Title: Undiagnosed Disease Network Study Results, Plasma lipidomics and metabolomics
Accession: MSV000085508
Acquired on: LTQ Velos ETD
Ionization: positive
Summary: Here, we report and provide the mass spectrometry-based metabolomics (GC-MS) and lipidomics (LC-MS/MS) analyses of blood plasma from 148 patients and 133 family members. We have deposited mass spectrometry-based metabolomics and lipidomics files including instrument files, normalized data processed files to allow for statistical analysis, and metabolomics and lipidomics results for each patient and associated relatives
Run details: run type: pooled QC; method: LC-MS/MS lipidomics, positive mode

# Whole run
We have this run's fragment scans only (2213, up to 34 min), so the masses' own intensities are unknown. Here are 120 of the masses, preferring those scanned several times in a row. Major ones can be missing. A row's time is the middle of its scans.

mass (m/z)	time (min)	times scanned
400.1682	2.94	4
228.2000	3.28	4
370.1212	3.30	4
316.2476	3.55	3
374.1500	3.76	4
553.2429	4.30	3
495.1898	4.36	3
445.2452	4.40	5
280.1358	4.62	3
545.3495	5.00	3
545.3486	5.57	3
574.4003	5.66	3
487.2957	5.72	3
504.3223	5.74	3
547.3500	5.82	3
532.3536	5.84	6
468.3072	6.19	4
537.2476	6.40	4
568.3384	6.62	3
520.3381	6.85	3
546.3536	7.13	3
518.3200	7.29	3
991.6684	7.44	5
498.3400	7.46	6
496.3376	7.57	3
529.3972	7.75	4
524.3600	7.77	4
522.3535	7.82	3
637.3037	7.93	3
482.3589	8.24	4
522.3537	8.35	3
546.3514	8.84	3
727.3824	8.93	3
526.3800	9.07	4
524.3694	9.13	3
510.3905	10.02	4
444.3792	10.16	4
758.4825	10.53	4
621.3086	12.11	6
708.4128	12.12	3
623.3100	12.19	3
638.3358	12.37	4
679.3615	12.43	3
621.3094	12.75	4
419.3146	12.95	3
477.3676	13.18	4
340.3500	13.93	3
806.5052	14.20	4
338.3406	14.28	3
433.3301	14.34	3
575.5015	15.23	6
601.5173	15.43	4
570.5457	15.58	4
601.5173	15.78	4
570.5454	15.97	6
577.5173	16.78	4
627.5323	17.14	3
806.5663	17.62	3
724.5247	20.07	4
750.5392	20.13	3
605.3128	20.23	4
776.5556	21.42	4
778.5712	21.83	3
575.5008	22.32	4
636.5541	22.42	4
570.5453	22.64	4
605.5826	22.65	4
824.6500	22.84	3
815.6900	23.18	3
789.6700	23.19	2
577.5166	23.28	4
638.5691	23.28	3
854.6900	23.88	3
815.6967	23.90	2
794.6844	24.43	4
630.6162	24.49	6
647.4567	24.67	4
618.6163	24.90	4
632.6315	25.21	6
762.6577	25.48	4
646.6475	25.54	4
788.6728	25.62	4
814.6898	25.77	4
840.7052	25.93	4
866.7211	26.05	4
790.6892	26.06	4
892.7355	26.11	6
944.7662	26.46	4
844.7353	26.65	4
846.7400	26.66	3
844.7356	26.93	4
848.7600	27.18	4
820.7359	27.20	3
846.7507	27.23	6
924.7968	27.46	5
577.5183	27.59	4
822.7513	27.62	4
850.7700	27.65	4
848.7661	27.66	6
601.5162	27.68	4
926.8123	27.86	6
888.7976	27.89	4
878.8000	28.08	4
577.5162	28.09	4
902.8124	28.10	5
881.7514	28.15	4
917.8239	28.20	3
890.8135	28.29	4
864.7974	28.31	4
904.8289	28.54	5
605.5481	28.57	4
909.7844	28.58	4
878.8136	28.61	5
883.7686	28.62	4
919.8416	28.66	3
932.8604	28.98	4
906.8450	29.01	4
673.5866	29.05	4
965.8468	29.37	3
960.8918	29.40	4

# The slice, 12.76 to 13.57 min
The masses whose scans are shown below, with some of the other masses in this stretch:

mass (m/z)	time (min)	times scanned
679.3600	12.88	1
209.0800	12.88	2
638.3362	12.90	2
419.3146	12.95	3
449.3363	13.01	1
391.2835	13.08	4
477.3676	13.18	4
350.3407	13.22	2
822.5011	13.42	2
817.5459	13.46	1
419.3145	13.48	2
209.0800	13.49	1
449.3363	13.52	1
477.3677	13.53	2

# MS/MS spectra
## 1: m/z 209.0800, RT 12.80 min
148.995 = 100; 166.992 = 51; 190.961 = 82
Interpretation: Ion formula probably C11H13O4+. Some main peaks are unassigned, so the spectrum may be mixed.

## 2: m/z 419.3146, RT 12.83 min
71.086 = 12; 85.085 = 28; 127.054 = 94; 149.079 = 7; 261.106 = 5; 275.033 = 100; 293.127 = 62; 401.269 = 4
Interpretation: Composition C26H43O4+; not identified further. This scan alone may not settle the call. Some main peaks are unassigned, so the spectrum may be mixed.

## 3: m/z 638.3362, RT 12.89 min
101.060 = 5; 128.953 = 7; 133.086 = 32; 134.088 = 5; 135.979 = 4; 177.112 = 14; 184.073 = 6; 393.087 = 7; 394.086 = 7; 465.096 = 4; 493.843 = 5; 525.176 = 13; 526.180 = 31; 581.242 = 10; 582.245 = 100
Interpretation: Ion formula probably C33H54NO7P2+. This ion alone may not settle the call. Some main peaks are unassigned, so the spectrum may be mixed.

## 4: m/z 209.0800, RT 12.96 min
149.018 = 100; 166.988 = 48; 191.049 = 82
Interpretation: Ion formula probably C11H13O4+. Some main peaks are unassigned, so the spectrum may be mixed.

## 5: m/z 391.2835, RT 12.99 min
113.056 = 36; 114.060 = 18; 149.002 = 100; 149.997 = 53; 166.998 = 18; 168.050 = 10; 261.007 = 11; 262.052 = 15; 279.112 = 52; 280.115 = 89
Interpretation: Ion formula probably C24H39O4+. This scan alone may not settle the call. Some main peaks are unassigned, so the spectrum may be mixed.

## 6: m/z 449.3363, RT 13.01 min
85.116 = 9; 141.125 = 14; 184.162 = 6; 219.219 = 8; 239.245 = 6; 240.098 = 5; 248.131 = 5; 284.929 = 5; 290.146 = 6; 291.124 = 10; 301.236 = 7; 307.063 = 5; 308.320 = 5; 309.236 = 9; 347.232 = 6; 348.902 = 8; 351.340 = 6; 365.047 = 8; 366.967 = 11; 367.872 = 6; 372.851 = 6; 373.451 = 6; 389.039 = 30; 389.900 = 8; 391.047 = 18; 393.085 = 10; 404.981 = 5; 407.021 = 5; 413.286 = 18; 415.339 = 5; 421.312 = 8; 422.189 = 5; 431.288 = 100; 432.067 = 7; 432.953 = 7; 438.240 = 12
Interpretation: Ion formula probably C26H45N2O4+. This scan alone may not settle the call. Some main peaks are unassigned, so the spectrum may be mixed.

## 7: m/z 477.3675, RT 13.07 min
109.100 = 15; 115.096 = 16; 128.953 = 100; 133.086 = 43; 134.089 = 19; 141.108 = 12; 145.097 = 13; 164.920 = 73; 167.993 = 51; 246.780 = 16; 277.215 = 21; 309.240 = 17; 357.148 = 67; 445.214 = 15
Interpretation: Ion formula probably C28H49N2O4+. This scan alone may not settle the call.

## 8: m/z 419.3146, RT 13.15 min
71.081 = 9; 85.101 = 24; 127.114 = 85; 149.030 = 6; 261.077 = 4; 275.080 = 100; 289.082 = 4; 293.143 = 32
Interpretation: Ion formula probably C26H43O4+. This scan alone may not settle the call. Some main peaks are unassigned, so the spectrum may be mixed.

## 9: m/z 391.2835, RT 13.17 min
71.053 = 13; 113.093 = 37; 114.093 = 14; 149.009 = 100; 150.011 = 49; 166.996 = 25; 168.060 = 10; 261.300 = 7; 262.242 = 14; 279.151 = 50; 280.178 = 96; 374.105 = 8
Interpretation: Ion formula probably C24H39O4+. This scan alone may not settle the call. Some main peaks are unassigned, so the spectrum may be mixed.

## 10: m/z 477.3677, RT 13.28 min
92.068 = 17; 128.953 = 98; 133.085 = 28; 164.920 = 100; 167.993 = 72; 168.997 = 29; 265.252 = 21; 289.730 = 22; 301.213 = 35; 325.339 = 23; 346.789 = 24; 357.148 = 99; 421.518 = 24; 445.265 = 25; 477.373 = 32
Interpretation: Ion formula probably C28H49N2O4+. This scan alone may not settle the call.

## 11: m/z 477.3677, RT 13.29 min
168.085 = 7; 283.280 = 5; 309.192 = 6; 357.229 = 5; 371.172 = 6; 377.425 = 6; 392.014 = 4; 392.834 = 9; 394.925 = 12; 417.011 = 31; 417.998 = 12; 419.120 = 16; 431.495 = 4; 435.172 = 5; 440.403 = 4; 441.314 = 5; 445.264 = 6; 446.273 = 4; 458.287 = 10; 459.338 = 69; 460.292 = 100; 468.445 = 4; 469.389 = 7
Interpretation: Ion formula probably C28H49N2O4+. This scan alone may not settle the call. Some main peaks are unassigned, so the spectrum may be mixed.

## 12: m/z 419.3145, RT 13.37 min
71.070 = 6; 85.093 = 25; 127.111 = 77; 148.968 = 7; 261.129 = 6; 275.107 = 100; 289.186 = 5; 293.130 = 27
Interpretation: Composition C26H43O4+; not identified further. This scan alone may not settle the call. Some main peaks are unassigned, so the spectrum may be mixed.

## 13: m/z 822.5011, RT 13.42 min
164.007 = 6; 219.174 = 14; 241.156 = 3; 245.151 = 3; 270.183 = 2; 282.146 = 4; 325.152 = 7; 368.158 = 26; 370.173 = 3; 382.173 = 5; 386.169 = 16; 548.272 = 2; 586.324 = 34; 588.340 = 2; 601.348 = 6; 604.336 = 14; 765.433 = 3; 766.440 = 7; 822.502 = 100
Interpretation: Likely formula C48H69N3O7 ([M+Na]+, ion C48H69N3NaO7+). Estimated probability 0.89.
Ranked candidates for C48H69N3O7 [M+Na]+: CC(C)(C)c1cc(Cn2c(=O)n(Cc3cc(C(C)(C)C)c(O)c(C(C)(C)C)c3)c(=O)n(Cc3cc(C(C)(C)C)c(O)c(C(C)(C)CO)c3)c2=O)cc(C(C)(C)C)c1O (in silico) (0.07); CC(C)(C)c1cc(Cn2c(=O)n(Cc3cc(C(C)(C)C)c(O)c(C(C)(C)C)c3)c(=O)n(C(O)c3cc(C(C)(C)C)c(O)c(C(C)(C)C)c3)c2=O)cc(C(C)(C)C)c1O (in silico) (0.04); CC(C)(C)c1cc(Cn2c(=O)n(Cc3cc(C(C)(C)C)c(O)c(C(C)(C)C)c3)c(=O)n(Cc3cc(C(C)(C)C)c(O)c(C(C)(C)C)c3O)c2=O)cc(C(C)(C)C)c1O (in silico) (0.04); other (0.85)
Peak formulas, by exact mass: 822.502 precursor; 766.440 C44H61N3NaO7+ loss of C4H8; 601.348 C36H50NaO6+; 370.173 C18H25N3NaO4+; 368.158 C18H23N3NaO4+; 325.152 C17H22N2NaO3+; 282.146 C16H21NNaO2+; 270.183 C16H25NNaO+; 245.151 C14H22NaO2+; 241.156 C15H22NaO+; 219.174 C15H23O+; 164.007 C4H3N3NaO3+

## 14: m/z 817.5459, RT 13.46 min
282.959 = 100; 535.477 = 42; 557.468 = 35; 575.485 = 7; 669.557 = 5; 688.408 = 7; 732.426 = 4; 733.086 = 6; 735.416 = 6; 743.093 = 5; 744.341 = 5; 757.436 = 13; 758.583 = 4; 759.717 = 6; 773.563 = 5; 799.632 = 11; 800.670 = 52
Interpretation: Comes out with scan 13, and together they fit one molecule, C48H69N3O7, as [M+Na]+ there and [M+NH4]+ here. So this ion is probably C48H73N4O7+.

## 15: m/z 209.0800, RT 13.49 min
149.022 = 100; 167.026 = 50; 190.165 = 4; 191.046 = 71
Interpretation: Ion formula probably C11H13O4+. This scan alone may not settle the call. Some main peaks are unassigned, so the spectrum may be mixed.

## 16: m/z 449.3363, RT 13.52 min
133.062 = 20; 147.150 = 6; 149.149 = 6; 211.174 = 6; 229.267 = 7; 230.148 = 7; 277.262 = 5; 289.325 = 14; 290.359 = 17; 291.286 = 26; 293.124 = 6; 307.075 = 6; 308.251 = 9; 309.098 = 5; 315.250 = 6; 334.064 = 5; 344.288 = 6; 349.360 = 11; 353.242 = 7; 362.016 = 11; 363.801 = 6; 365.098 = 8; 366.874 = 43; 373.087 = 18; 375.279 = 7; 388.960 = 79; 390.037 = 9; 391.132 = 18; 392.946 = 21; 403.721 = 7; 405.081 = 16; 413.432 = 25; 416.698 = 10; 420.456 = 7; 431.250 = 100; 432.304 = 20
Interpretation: Ion formula probably C26H45N2O4+. This scan alone may not settle the call. Some main peaks are unassigned, so the spectrum may be mixed.

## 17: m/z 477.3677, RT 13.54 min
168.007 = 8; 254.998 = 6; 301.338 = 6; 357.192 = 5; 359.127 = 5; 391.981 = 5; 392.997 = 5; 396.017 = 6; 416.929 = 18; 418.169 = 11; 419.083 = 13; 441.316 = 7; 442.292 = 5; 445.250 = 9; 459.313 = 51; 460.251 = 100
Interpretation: Ion formula probably C28H49N2O4+. This scan alone may not settle the call. Some main peaks are unassigned, so the spectrum may be mixed.

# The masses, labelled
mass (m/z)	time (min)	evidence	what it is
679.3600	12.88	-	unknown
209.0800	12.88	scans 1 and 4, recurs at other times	tentatively C11H13O4+ (the spectrum may be mixed) (perhaps background, or a peak's tail)
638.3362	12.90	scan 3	tentatively C33H54NO7P2+ (the spectrum may be mixed)
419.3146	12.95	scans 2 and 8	probably C26H43O4+ (the spectrum may be mixed)
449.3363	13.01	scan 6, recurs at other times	tentatively C26H45N2O4+ (the spectrum may be mixed) (perhaps background, or a peak's tail)
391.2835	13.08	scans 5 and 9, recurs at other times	tentatively C24H39O4+ (the spectrum may be mixed) (perhaps background, or a peak's tail)
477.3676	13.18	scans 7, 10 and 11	tentatively C28H49N2O4+
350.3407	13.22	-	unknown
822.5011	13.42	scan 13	probably C48H69N3O7 [M+Na]+
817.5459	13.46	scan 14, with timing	probably [M+NH4]+ of the molecule that gives 822.5011 (C48H69N3O7)
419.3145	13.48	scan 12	probably C26H43O4+ (the spectrum may be mixed)
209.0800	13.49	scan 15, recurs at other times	tentatively C11H13O4+ (the spectrum may be mixed) (perhaps background, or a peak's tail)
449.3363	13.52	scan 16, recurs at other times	tentatively C26H45N2O4+ (the spectrum may be mixed) (perhaps background, or a peak's tail)
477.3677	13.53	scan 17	tentatively C28H49N2O4+ (the spectrum may be mixed)

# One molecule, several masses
- At 13.42 min, 2 masses probably come from one molecule, C48H69N3O7: 822.5011 [M+Na]+ and 817.5459 [M+NH4]+.